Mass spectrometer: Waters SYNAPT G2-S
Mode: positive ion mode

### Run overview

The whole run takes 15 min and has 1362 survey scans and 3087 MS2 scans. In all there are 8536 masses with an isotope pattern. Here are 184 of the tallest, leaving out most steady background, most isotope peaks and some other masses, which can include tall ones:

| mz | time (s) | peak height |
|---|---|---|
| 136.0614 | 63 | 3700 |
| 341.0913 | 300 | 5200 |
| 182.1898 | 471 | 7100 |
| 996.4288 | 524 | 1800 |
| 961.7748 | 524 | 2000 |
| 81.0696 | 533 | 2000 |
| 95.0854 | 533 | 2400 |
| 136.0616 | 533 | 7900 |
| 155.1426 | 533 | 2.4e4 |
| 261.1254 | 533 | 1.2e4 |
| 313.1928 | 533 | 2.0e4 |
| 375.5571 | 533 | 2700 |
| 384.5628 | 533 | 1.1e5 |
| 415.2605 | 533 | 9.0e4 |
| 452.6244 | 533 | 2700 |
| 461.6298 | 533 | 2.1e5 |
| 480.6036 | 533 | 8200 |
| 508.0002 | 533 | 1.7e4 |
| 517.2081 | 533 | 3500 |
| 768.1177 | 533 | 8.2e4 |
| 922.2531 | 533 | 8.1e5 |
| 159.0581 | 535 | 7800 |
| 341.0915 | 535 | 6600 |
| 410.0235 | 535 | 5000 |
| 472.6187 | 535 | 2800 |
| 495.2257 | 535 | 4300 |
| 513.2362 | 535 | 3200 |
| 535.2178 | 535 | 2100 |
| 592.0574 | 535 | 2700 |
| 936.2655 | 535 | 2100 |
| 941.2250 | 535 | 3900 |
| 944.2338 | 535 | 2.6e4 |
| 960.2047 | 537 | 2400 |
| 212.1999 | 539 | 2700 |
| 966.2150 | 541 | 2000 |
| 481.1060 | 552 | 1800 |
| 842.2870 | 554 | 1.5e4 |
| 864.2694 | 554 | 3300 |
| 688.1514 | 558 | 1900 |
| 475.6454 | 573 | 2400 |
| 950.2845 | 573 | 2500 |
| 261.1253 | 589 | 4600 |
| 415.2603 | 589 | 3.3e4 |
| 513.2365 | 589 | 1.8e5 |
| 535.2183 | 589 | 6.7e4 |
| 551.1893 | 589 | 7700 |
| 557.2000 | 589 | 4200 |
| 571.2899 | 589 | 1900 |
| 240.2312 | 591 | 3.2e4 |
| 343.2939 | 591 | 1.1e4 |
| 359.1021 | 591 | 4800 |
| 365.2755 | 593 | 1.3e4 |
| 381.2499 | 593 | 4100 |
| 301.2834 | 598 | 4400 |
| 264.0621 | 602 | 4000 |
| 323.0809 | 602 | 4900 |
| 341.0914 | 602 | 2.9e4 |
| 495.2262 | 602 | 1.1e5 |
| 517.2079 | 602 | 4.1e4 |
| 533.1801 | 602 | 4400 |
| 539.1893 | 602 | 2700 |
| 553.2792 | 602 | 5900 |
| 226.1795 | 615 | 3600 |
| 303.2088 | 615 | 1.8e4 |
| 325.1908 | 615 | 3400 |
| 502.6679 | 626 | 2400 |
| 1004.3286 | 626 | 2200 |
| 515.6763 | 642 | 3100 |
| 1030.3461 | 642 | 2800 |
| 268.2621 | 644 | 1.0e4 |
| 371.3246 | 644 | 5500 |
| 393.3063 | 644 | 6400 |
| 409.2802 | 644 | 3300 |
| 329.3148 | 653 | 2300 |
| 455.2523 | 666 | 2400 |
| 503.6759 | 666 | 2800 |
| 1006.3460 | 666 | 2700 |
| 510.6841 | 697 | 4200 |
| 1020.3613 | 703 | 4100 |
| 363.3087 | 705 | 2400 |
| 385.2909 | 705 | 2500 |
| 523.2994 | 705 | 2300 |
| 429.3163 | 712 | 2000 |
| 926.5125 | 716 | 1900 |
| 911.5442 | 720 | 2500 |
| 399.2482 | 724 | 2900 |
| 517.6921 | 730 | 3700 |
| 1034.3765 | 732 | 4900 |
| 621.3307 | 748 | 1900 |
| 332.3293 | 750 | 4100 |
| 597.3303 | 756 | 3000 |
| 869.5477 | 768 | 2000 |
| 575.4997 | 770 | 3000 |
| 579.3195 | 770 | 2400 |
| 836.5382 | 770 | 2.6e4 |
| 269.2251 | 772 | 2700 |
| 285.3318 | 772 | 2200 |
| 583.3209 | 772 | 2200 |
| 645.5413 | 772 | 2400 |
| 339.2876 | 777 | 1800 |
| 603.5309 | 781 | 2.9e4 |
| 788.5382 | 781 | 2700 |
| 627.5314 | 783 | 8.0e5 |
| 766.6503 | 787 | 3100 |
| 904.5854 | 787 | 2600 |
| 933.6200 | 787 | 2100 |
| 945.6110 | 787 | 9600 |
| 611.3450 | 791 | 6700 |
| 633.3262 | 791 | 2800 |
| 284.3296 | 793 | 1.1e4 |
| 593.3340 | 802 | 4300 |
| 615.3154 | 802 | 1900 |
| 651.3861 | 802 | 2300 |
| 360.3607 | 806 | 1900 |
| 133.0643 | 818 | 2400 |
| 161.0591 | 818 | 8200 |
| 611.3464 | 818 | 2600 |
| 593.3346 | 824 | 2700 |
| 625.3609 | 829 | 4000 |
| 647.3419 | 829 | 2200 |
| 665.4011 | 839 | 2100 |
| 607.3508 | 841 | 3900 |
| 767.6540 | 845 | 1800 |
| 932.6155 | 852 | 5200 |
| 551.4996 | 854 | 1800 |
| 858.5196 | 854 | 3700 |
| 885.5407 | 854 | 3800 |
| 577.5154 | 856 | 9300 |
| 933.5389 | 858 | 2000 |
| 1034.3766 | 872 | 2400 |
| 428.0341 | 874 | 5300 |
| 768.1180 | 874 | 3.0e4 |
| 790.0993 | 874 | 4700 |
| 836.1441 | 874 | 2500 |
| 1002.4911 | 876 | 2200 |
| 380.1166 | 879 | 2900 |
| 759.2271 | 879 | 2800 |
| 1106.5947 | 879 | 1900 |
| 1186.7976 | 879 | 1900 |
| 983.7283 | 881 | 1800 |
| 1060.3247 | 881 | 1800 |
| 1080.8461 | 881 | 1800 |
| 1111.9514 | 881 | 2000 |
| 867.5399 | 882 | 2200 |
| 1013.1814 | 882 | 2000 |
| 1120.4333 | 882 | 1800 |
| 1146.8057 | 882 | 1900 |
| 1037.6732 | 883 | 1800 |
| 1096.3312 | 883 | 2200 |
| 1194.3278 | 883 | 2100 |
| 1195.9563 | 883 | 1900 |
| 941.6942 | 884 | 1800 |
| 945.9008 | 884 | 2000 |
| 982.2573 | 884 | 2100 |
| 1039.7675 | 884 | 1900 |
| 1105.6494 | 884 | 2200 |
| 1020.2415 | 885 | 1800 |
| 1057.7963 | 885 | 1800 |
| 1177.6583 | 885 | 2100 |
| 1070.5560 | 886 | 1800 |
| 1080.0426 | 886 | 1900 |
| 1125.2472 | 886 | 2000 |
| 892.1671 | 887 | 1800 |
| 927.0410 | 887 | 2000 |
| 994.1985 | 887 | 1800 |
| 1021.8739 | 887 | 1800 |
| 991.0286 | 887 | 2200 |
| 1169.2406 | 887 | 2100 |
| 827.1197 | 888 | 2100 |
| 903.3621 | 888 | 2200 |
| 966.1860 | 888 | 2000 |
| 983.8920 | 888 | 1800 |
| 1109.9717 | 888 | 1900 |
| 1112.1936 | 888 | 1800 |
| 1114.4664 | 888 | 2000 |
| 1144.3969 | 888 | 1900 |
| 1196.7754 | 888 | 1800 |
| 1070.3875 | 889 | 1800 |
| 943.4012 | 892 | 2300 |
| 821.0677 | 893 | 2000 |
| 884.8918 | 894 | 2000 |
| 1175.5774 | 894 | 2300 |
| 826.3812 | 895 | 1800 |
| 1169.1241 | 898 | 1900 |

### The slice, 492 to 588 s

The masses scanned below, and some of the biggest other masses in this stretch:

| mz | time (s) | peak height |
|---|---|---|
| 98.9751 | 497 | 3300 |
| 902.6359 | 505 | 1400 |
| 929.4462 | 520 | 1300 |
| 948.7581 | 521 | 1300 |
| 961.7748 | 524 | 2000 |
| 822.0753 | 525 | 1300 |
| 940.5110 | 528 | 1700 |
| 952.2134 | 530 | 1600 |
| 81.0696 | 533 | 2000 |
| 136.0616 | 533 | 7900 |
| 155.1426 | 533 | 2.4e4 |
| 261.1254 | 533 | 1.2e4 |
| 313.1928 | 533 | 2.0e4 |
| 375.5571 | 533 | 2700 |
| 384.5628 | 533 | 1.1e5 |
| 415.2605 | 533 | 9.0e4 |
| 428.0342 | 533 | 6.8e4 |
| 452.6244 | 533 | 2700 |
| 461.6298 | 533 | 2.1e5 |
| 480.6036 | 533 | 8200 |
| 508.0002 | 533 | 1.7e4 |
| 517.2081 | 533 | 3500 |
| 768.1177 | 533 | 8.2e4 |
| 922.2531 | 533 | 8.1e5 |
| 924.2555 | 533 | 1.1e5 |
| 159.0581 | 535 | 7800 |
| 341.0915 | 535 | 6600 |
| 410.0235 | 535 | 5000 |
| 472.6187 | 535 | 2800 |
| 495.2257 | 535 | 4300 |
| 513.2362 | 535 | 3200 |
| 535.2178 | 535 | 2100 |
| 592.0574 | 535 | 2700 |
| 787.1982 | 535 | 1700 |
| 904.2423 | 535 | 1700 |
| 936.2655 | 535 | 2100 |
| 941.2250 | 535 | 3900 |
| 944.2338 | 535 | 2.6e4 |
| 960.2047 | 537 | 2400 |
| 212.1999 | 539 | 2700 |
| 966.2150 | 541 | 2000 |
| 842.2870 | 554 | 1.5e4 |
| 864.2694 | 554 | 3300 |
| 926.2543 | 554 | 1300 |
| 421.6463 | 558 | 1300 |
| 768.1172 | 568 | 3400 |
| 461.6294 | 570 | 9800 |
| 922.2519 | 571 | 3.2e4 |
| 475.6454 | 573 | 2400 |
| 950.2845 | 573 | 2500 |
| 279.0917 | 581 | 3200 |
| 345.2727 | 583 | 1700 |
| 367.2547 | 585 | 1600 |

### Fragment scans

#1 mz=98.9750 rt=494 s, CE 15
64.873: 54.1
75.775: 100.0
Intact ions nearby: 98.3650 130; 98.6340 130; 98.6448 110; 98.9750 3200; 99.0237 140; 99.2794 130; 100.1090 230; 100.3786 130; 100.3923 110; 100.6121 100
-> Reads as inorganic or metal-containing ion. A better scan would help confirm this. (p = 0.72)

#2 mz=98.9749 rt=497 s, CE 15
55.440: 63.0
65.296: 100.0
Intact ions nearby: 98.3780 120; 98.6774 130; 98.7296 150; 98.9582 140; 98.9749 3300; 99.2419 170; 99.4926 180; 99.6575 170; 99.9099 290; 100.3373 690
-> Reads as inorganic or metal-containing ion. A better scan would help confirm this. (p = 0.77)

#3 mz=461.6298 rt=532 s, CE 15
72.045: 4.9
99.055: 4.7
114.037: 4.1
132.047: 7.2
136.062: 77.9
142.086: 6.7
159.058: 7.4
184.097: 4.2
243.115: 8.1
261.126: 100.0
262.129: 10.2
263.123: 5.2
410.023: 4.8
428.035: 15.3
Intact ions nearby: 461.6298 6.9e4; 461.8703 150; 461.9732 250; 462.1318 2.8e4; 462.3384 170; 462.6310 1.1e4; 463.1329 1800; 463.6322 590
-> Reads as multiply charged ion. Another ion of the same compound would help confirm this. (p = 0.90)

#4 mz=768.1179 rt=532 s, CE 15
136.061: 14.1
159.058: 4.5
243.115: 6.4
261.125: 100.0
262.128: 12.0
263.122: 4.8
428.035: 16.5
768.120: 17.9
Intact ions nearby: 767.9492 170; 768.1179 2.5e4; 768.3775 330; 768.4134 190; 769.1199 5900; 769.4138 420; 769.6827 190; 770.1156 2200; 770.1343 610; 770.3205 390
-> Ion C21H37N7O16P3S+, likely [M+H]+ of C21H36N7O16P3S; structure open. (p = 0.98).
Fragment ions: 159.058 C6H11N2OS+ | 768.120 C21H37N7O16P3S+ (precursor)

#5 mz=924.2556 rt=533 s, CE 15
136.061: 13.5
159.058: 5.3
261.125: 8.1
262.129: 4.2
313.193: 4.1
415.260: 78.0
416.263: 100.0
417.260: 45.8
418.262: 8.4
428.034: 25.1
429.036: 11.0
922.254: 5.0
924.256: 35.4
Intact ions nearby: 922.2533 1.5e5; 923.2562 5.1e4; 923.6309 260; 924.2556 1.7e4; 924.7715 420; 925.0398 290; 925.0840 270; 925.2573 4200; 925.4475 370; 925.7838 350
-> Ion formula probably C31H55N7O17P3S+. What was isolated is the M+2 isotope of that ion. (p = 0.54)

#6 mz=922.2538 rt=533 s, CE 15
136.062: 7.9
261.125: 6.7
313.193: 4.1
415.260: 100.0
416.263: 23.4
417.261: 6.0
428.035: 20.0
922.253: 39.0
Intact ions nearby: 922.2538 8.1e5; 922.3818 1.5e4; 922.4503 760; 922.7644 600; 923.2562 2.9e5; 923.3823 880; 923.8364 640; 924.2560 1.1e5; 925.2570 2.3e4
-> [M+H]+ of C31H54N7O17P3S; best candidate, uncertain: decanoyl-CoA, CCCCCCCCCC(=O)SCCNC(=O)CCNC(=O)C(O)C(C)(C)COP(=O)(O)OP(=O)(O)OCC1OC(n2cnc3c(N)ncnc32)C(O)C1OP(=O)(O)O. (p = 0.54).
Candidates for C31H54N7O17P3S [M+H]+, with the chance of each: 54% decanoyl-CoA, CCCCCCCCCC(=O)SCCNC(=O)CCNC(=O)C(O)C(C)(C)COP(=O)(O)OP(=O)(O)OCC1OC(n2cnc3c(N)ncnc32)C(O)C1OP(=O)(O)O | 6% CCC(C)CCCCCC(=O)SCCNC(=O)CCNC(=O)C(O)C(C)(C)COP(=O)(O)OP(=O)(O)OCC1OC(n2cnc3c(N)ncnc32)C(O)C1OP(=O)(O)O | 6% CC(C)CCCCCCC(=O)SCCNC(=O)CCNC(=O)C(O)C(C)(C)COP(=O)(O)OP(=O)(O)OCC1OC(n2cnc3c(N)ncnc32)C(O)C1OP(=O)(O)O | 6% CCCCCC(C)CCC(=O)SCCNC(=O)CCNC(=O)C(O)C(C)(C)COP(=O)(O)OP(=O)(O)OCC1OC(n2cnc3c(N)ncnc32)C(O)C1OP(=O)(O)O | 5% CCCC(C)CCCCC(=O)SCCNC(=O)CCNC(=O)C(O)C(C)(C)COP(=O)(O)OP(=O)(O)OCC1OC(n2cnc3c(N)ncnc32)C(O)C1OP(=O)(O)O | 23% none of these

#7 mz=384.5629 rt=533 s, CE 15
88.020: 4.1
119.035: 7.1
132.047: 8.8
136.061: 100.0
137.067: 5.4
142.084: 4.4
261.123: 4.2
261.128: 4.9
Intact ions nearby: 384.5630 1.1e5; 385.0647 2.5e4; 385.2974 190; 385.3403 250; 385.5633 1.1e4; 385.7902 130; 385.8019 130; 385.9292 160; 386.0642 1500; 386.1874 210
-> Reads as multiply charged ion. Another ion of the same compound would help confirm this. (p = 0.90)

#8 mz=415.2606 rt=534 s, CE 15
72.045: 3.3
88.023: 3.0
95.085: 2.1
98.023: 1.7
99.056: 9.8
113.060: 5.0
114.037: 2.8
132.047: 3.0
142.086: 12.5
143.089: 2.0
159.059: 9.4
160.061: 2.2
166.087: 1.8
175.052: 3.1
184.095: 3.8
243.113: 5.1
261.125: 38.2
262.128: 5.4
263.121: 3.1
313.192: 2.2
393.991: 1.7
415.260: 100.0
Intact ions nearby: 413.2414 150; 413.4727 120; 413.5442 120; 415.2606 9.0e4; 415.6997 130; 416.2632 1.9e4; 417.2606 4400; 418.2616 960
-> Elutes with scan 6, whose fragments include this mass, so it may be a piece formed before the scan. Without that clue: Candidate ion formulas, none certain: C21H39N2O4S+, score 0.60. The first would be C21H38N2O4S as [M+H]+. Under C21H39N2O4S+: peaks explained: 313.192 C16H29N2O2S+, 261.125 C11H21N2O3S+, 243.113 C11H19N2O2S+, 184.095 C9H14NO3+, 159.059 C6H11N2OS+, 142.086 C7H12NO2+, 132.047 C5H10NOS+, 114.037 C5H8NS+, 113.060 C6H9O2+, 99.056 C4H7N2O+, 98.023 C4H4NO2+, 95.085 C7H11+, 88.023 C3H6NS+, 72.045 C3H6NO+.

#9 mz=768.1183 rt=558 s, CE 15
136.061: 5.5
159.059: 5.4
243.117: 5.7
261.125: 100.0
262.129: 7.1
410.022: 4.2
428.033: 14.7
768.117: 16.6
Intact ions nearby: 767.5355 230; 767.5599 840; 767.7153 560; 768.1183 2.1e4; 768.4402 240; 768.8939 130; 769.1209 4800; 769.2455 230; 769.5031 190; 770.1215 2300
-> Coenzyme a, CC(C)(COP(=O)(O)OP(=O)(O)OCC1OC(n2cnc3c(N)ncnc32)C(O)C1OP(=O)(O)O)C(O)C(=O)NCCC(=O)NCCS or a close isomer (C21H36N7O16P3S, [M+H]+). (p = 0.96).
Candidates for C21H36N7O16P3S [M+H]+, with the chance of each: 47% Coenzyme a, CC(C)(COP(=O)(O)OP(=O)(O)OCC1OC(n2cnc3c(N)ncnc32)C(O)C1OP(=O)(O)O)C(O)C(=O)NCCC(=O)NCCS | 53% none of these
Fragment ions: 159.059 C6H11N2OS+ | 768.117 C21H37N7O16P3S+ (precursor)

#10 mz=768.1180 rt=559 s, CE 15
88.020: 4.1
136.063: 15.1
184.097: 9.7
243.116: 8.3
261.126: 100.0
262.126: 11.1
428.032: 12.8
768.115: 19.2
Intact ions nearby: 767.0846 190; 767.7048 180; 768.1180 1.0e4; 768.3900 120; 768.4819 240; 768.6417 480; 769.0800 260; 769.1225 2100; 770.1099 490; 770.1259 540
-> [M+H]+ of C21H36N7O16P3S. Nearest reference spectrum Coenzyme a, CC(C)(COP(=O)(O)OP(=O)(O)OCC1OC(n2cnc3c(N)ncnc32)C(O)C1OP(=O)(O)O)C(O)C(=O)NCCC(=O)NCCS; the fit is partial, so an isomer is as likely.
Fragment ions: 88.020 C3H6NS+ | 768.115 C21H37N7O16P3S+ (precursor)

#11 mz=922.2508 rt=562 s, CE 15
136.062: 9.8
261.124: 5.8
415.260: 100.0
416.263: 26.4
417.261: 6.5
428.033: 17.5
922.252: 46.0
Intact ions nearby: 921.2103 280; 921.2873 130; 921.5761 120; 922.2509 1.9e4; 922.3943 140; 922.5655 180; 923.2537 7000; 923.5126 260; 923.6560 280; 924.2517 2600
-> [M+H]+ of C31H54N7O17P3S; best candidate, uncertain: decanoyl-CoA, CCCCCCCCCC(=O)SCCNC(=O)CCNC(=O)C(O)C(C)(C)COP(=O)(O)OP(=O)(O)OCC1OC(n2cnc3c(N)ncnc32)C(O)C1OP(=O)(O)O. (p = 0.54).
Candidates for C31H54N7O17P3S [M+H]+, with the chance of each: 54% decanoyl-CoA, CCCCCCCCCC(=O)SCCNC(=O)CCNC(=O)C(O)C(C)(C)COP(=O)(O)OP(=O)(O)OCC1OC(n2cnc3c(N)ncnc32)C(O)C1OP(=O)(O)O | 6% CCC(C)CCCCCC(=O)SCCNC(=O)CCNC(=O)C(O)C(C)(C)COP(=O)(O)OP(=O)(O)OCC1OC(n2cnc3c(N)ncnc32)C(O)C1OP(=O)(O)O | 6% CC(C)CCCCCCC(=O)SCCNC(=O)CCNC(=O)C(O)C(C)(C)COP(=O)(O)OP(=O)(O)OCC1OC(n2cnc3c(N)ncnc32)C(O)C1OP(=O)(O)O | 6% CCCCCC(C)CCC(=O)SCCNC(=O)CCNC(=O)C(O)C(C)(C)COP(=O)(O)OP(=O)(O)OCC1OC(n2cnc3c(N)ncnc32)C(O)C1OP(=O)(O)O | 5% CCCC(C)CCCCC(=O)SCCNC(=O)CCNC(=O)C(O)C(C)(C)COP(=O)(O)OP(=O)(O)OCC1OC(n2cnc3c(N)ncnc32)C(O)C1OP(=O)(O)O | 23% none of these

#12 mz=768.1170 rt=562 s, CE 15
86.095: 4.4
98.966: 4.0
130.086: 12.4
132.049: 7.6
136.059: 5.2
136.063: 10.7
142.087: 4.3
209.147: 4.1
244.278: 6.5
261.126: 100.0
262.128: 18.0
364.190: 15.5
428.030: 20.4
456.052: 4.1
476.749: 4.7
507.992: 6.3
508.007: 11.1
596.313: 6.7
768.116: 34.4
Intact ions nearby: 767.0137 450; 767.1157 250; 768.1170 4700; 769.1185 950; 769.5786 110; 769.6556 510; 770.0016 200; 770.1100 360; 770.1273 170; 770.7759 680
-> Likely Coenzyme a, CC(C)(COP(=O)(O)OP(=O)(O)OCC1OC(n2cnc3c(N)ncnc32)C(O)C1OP(=O)(O)O)C(O)C(=O)NCCC(=O)NCCS (C21H36N7O16P3S, [M+H]+). (p = 0.77).
Candidates for C21H36N7O16P3S [M+H]+, with the chance of each: 77% Coenzyme a, CC(C)(COP(=O)(O)OP(=O)(O)OCC1OC(n2cnc3c(N)ncnc32)C(O)C1OP(=O)(O)O)C(O)C(=O)NCCC(=O)NCCS | 11% CC(C)(COP(=O)(O)OP(=O)(O)OCC1OC(n2cnc3c(N)ncnc32)C(OP(=O)(O)O)C1O)C(O)C(=O)NCCC(=O)NCCS | 6% CC(C)(COP(=O)(OCC1OC(n2cnc3c(N)ncnc32)C(O)C1OP(=O)(O)O)OP(=O)(O)O)C(O)C(=O)NCCC(=O)NCCS | 4% CC(C)(CC(O)C(=O)NCCC(=O)NCCS)OP(=O)(O)OP(=O)(O)OCC1OC(n2cnc3c(N)ncnc32)C(O)C1OP(=O)(O)O | 2% none of these
Fragment ions: 86.095 C5H12N+ | 130.086 C6H12NO2+ | 136.059 C4H10NO4+ | 142.087 C7H12NO2+ | 768.116 C21H37N7O16P3S+ (precursor)

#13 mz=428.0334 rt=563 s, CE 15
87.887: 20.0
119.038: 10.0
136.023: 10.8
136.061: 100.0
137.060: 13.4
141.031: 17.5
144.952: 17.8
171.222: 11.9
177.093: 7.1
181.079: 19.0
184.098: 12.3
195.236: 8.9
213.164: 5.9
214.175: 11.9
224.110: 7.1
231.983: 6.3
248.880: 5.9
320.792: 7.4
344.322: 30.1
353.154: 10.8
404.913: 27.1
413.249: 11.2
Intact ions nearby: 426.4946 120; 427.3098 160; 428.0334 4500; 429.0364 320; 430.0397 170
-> Appears at about the same time as scan 9, whose fragments include this mass, so it may be a piece broken off in the ion source. Going by this scan only: Ion formula probably C10H16N5O10P2+. (p = 0.69).
Candidates for C10H15N5O10P2 [M+H]+, with the chance of each: 14% Adenosine 5'-diphosphate, Nc1ncnc2c1ncn2C1OC(COP(=O)(O)OP(=O)(O)O)C(O)C1O | 3% adenosine-2'-5'-diphosphate, Nc1ncnc2c1ncn2C1OC(COP(=O)(O)O)C(O)C1OP(=O)(O)O | 83% none of these
Fragment ions: 136.023 C3H6NO5+

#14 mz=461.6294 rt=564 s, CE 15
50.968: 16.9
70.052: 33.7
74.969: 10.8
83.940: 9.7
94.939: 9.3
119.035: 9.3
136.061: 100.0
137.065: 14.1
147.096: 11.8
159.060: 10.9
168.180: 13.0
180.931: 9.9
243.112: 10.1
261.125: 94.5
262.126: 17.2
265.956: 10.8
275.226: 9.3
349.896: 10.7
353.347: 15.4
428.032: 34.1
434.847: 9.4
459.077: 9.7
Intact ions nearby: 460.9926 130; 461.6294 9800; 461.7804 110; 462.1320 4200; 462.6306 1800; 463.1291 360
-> Not annotated.

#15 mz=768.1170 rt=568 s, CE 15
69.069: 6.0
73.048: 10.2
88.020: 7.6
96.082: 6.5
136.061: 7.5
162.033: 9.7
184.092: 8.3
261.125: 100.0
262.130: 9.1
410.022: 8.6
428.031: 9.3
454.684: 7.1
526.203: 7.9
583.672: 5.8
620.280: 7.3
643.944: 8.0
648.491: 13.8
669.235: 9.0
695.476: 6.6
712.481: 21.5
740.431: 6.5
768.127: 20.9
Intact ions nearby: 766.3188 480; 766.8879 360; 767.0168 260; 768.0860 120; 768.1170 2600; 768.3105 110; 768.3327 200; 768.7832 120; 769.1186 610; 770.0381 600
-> Coenzyme a, CC(C)(COP(=O)(O)OP(=O)(O)OCC1OC(n2cnc3c(N)ncnc32)C(O)C1OP(=O)(O)O)C(O)C(=O)NCCC(=O)NCCS or a close isomer (C21H36N7O16P3S, [M+H]+). (p = 0.98). Likely class: Purine nucleotides.
Candidates for C21H36N7O16P3S [M+H]+, with the chance of each: 34% Coenzyme a, CC(C)(COP(=O)(O)OP(=O)(O)OCC1OC(n2cnc3c(N)ncnc32)C(O)C1OP(=O)(O)O)C(O)C(=O)NCCC(=O)NCCS | 25% CC(C)(COP(=O)(O)OP(=O)(O)OCC1OC(n2cnc3c(N)ncnc32)C(OP(=O)(O)O)C1O)C(O)C(=O)NCCC(=O)NCCS | 14% CC(C)(CC(O)C(=O)NCCC(=O)NCCS)OP(=O)(O)OP(=O)(O)OCC1OC(n2cnc3c(N)ncnc32)C(O)C1OP(=O)(O)O | 5% CC(C)(COP(=O)(OCC1OC(n2cnc3c(N)ncnc32)C(O)C1OP(=O)(O)O)OP(=O)(O)O)C(O)C(=O)NCCC(=O)NCCS | 22% none of these
Fragment ions: 69.069 C5H9+ | 88.020 C3H6NS+ | 96.082 C6H10N+ | 768.127 C21H37N7O16P3S+ (precursor)

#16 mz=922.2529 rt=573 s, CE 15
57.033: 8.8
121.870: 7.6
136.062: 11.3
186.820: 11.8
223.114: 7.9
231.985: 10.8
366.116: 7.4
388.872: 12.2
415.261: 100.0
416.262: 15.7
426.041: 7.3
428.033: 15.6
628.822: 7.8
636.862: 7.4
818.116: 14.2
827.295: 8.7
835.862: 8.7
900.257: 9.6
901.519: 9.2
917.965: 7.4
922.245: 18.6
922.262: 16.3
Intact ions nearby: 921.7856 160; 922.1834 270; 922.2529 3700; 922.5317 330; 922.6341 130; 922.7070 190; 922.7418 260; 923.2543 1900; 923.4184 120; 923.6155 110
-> Ion C31H55N7O17P3S+, likely [M+H]+ of C31H54N7O17P3S; structure open. (p = 0.95). Likely class: Fatty Acyls.
Candidates for C31H54N7O17P3S [M+H]+, with the chance of each: 46% decanoyl-CoA, CCCCCCCCCC(=O)SCCNC(=O)CCNC(=O)C(O)C(C)(C)COP(=O)(O)OP(=O)(O)OCC1OC(n2cnc3c(N)ncnc32)C(O)C1OP(=O)(O)O | 20% 3-methylnonanoyl-CoA, CCCCCCC(C)CC(=O)SCCNC(=O)CCNC(=O)C(O)C(C)(C)COP(=O)(O)OP(=O)(O)OCC1OC(n2cnc3c(N)ncnc32)C(O)C1OP(=O)(O)O | 5% CCCCC(C)CCCC(=O)SCCNC(=O)CCNC(=O)C(O)C(C)(C)COP(=O)(O)OP(=O)(O)OCC1OC(n2cnc3c(N)ncnc32)C(O)C1OP(=O)(O)O | 4% CCC(C)CCCCCC(=O)SCCNC(=O)CCNC(=O)C(O)C(C)(C)COP(=O)(O)OP(=O)(O)OCC1OC(n2cnc3c(N)ncnc32)C(O)C1OP(=O)(O)O | 3% CC(C)CCCCCCC(=O)SCCNC(=O)CCNC(=O)C(O)C(C)(C)COP(=O)(O)OP(=O)(O)OCC1OC(n2cnc3c(N)ncnc32)C(O)C1OP(=O)(O)O | 22% none of these
Fragment ions: 57.033 C3H5O+ | 922.245 C31H55N7O17P3S+ (precursor) | 922.262 C31H55N7O17P3S+ (precursor)

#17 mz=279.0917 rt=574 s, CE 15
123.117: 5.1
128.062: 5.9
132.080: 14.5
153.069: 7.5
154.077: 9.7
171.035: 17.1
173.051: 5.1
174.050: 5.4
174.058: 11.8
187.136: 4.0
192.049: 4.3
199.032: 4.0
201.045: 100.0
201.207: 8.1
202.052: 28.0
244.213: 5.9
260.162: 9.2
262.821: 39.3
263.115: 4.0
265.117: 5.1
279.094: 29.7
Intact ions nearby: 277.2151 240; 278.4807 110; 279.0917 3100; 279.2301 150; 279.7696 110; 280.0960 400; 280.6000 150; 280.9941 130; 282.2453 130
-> [M+H]+ of C18H15OP: Triphenylphosphine oxide, O=P(c1ccccc1)(c1ccccc1)c1ccccc1. (p = 0.95).
Candidates for C18H15OP [M+H]+, with the chance of each: 95% Triphenylphosphine oxide, O=P(c1ccccc1)(c1ccccc1)c1ccccc1 | 5% none of these
Fragment ions: 199.032 C12H8OP+ | 201.045 C12H10OP+ (piece *P(=O)(c1ccccc1)c1ccccc1) | 279.094 C18H16OP+ (precursor)

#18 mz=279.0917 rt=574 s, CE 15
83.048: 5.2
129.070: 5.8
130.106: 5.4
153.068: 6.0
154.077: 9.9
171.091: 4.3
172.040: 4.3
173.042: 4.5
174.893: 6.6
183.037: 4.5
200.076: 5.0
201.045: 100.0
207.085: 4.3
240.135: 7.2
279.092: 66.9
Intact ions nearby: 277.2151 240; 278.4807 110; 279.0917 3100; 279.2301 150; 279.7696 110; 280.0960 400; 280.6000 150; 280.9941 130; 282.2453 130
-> Ion C18H16OP+, likely [M+H]+ of C18H15OP; structure open. (p = 0.95).
Candidates for C18H15OP [M+H]+, with the chance of each: 10% Triphenylphosphine oxide, O=P(c1ccccc1)(c1ccccc1)c1ccccc1 | 90% none of these
Fragment ions: 201.045 C12H10OP+ | 279.092 C18H16OP+ (precursor)

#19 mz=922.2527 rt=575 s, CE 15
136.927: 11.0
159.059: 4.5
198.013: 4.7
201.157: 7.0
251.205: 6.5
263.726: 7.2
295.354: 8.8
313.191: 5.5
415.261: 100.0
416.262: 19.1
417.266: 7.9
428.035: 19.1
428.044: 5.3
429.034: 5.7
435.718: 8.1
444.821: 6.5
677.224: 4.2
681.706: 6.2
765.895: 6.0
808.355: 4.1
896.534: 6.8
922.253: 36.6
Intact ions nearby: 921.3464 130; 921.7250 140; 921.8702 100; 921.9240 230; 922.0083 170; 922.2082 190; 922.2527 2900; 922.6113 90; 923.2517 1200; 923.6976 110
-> Ion C31H55N7O17P3S+, likely [M+H]+ of C31H54N7O17P3S; structure open. (p = 0.94). Likely class: Fatty Acyls.
Candidates for C31H54N7O17P3S [M+H]+, with the chance of each: 46% decanoyl-CoA, CCCCCCCCCC(=O)SCCNC(=O)CCNC(=O)C(O)C(C)(C)COP(=O)(O)OP(=O)(O)OCC1OC(n2cnc3c(N)ncnc32)C(O)C1OP(=O)(O)O | 18% 3-methylnonanoyl-CoA, CCCCCCC(C)CC(=O)SCCNC(=O)CCNC(=O)C(O)C(C)(C)COP(=O)(O)OP(=O)(O)OCC1OC(n2cnc3c(N)ncnc32)C(O)C1OP(=O)(O)O | 6% CCCC(C)CCCCC(=O)SCCNC(=O)CCNC(=O)C(O)C(C)(C)COP(=O)(O)OP(=O)(O)OCC1OC(n2cnc3c(N)ncnc32)C(O)C1OP(=O)(O)O | 5% CCC(C)CCCCCC(=O)SCCNC(=O)CCNC(=O)C(O)C(C)(C)COP(=O)(O)OP(=O)(O)OCC1OC(n2cnc3c(N)ncnc32)C(O)C1OP(=O)(O)O | 4% CC(C)CCCCCCC(=O)SCCNC(=O)CCNC(=O)C(O)C(C)(C)COP(=O)(O)OP(=O)(O)OCC1OC(n2cnc3c(N)ncnc32)C(O)C1OP(=O)(O)O | 21% none of these
Fragment ions: 159.059 C6H11N2OS+ | 922.253 C31H55N7O17P3S+ (precursor)

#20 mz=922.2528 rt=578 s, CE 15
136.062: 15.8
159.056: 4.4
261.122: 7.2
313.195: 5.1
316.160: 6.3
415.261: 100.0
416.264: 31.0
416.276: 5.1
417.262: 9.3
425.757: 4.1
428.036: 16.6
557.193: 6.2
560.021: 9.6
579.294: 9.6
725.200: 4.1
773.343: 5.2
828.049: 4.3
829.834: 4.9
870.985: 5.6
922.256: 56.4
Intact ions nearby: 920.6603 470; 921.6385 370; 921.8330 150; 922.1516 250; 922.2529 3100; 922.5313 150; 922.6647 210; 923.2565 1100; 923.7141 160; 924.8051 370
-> Ion C31H55N7O17P3S+, likely [M+H]+ of C31H54N7O17P3S; structure open. (p = 0.94). Likely class: Fatty Acyls.
Candidates for C31H54N7O17P3S [M+H]+, with the chance of each: 53% decanoyl-CoA, CCCCCCCCCC(=O)SCCNC(=O)CCNC(=O)C(O)C(C)(C)COP(=O)(O)OP(=O)(O)OCC1OC(n2cnc3c(N)ncnc32)C(O)C1OP(=O)(O)O | 6% CCC(C)CCCCCC(=O)SCCNC(=O)CCNC(=O)C(O)C(C)(C)COP(=O)(O)OP(=O)(O)OCC1OC(n2cnc3c(N)ncnc32)C(O)C1OP(=O)(O)O | 6% CC(C)CCCCCCC(=O)SCCNC(=O)CCNC(=O)C(O)C(C)(C)COP(=O)(O)OP(=O)(O)OCC1OC(n2cnc3c(N)ncnc32)C(O)C1OP(=O)(O)O | 6% CCCCCC(C)CCC(=O)SCCNC(=O)CCNC(=O)C(O)C(C)(C)COP(=O)(O)OP(=O)(O)OCC1OC(n2cnc3c(N)ncnc32)C(O)C1OP(=O)(O)O | 5% CCCC(C)CCCCC(=O)SCCNC(=O)CCNC(=O)C(O)C(C)(C)COP(=O)(O)OP(=O)(O)OCC1OC(n2cnc3c(N)ncnc32)C(O)C1OP(=O)(O)O | 24% none of these

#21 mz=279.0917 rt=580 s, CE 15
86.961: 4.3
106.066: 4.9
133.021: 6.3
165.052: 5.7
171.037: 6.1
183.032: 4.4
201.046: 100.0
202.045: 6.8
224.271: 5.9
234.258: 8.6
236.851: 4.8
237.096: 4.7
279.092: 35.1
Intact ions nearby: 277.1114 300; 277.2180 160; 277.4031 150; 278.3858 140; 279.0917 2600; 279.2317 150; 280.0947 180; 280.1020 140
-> [M+H]+ of C18H15OP: Triphenylphosphine oxide, O=P(c1ccccc1)(c1ccccc1)c1ccccc1. (p = 0.91).
Candidates for C18H15OP [M+H]+, with the chance of each: 91% Triphenylphosphine oxide, O=P(c1ccccc1)(c1ccccc1)c1ccccc1 | 9% none of these
Fragment ions: 201.046 C12H10OP+ (piece *P(=O)(c1ccccc1)c1ccccc1) | 279.092 C18H16OP+ (precursor)

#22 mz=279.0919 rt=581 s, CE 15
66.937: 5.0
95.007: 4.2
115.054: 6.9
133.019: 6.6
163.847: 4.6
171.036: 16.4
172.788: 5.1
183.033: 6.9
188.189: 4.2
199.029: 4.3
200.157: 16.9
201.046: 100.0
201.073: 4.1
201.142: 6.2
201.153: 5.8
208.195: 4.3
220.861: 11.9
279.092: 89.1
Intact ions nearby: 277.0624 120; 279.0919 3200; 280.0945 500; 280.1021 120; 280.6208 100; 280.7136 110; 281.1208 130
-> [M+H]+ of C18H15OP: Triphenylphosphine oxide, O=P(c1ccccc1)(c1ccccc1)c1ccccc1. (p = 1.00). Likely class: Benzene and substituted derivatives.
Candidates for C18H15OP [M+H]+, with the chance of each: 100% Triphenylphosphine oxide, O=P(c1ccccc1)(c1ccccc1)c1ccccc1 | 0% none of these
Fragment ions: 199.029 C12H8OP+ | 201.046 C12H10OP+ (piece *P(=O)(c1ccccc1)c1ccccc1) | 279.092 C18H16OP+ (precursor)

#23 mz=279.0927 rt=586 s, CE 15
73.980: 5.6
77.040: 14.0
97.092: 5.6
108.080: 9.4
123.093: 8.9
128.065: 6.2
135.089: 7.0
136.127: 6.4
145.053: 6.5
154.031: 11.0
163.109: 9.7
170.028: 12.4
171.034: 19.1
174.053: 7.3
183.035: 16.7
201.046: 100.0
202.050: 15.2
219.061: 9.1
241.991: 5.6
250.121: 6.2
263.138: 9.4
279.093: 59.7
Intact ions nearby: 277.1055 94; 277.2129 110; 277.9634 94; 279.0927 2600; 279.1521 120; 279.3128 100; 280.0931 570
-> [M+H]+ of C18H15OP: Triphenylphosphine oxide, O=P(c1ccccc1)(c1ccccc1)c1ccccc1. (p = 0.95).
Candidates for C18H15OP [M+H]+, with the chance of each: 95% Triphenylphosphine oxide, O=P(c1ccccc1)(c1ccccc1)c1ccccc1 | 5% none of these
Fragment ions: 201.046 C12H10OP+ (piece *P(=O)(c1ccccc1)c1ccccc1) | 279.093 C18H16OP+ (precursor)

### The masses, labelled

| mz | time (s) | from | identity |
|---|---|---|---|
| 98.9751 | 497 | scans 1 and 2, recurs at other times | probably an inorganic or metal-containing ion (perhaps background, or a peak's tail) |
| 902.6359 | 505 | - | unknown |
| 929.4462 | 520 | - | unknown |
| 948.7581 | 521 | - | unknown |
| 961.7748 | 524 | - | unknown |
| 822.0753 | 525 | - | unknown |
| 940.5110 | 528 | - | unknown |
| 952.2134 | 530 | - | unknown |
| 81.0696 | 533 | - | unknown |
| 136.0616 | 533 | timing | probably an in-source fragment of the molecule that gives 768.1177 (Coenzyme a or an isomer) |
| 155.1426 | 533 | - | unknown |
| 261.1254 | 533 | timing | probably an in-source fragment of the molecule that gives 768.1177 (Coenzyme a or an isomer) |
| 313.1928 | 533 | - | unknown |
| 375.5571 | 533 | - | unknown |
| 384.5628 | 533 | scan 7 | probably a multiply charged ion |
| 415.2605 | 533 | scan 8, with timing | probably an in-source fragment of the molecule that gives 922.2531 (tentatively decanoyl-CoA) |
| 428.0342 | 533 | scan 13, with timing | C10H16N5O10P2+, probably an in-source fragment of the molecule that gives 768.1177 (Coenzyme a or an isomer) |
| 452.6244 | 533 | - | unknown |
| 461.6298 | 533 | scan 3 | probably a multiply charged ion |
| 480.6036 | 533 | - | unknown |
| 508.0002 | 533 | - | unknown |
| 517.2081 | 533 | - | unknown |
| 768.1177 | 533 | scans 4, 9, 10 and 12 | Coenzyme a or an isomer, C21H36N7O16P3S [M+H]+ |
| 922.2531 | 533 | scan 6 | tentatively decanoyl-CoA, C31H54N7O17P3S [M+H]+ |
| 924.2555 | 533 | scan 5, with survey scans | probably an isotope peak of 922.2531 |
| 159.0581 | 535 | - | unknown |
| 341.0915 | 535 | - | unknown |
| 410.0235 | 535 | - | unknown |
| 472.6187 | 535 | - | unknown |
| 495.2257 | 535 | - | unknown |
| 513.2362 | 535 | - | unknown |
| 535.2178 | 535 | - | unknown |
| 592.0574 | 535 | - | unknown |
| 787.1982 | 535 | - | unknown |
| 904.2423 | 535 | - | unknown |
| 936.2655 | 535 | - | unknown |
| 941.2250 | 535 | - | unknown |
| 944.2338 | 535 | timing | probably [M+Na]+ of the molecule that gives 922.2531 (tentatively decanoyl-CoA) |
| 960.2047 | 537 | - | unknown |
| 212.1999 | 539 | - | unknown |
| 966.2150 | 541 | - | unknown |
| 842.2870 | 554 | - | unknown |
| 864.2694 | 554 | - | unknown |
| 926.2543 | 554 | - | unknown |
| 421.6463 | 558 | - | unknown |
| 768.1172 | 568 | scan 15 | Coenzyme a or an isomer, C21H36N7O16P3S [M+H]+ |
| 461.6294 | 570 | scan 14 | unknown |
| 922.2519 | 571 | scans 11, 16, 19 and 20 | tentatively decanoyl-CoA, C31H54N7O17P3S [M+H]+ |
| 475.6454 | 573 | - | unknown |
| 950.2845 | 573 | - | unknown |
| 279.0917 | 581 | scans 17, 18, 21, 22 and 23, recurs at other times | Triphenylphosphine oxide, C18H15OP [M+H]+, usually a lab contaminant (perhaps background, or a peak's tail) |
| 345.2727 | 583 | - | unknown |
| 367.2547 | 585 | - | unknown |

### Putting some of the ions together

- At 533 s, 4 masses probably come from one molecule, Coenzyme a or an isomer (C21H36N7O16P3S): 768.1177 [M+H]+, 136.0616 fragment, 261.1254 fragment and 428.0342 fragment.
- At 533 s, 3 masses probably come from one molecule, tentatively decanoyl-CoA (C31H54N7O17P3S): 922.2531 [M+H]+, 944.2338 [M+Na]+ and 415.2605 fragment.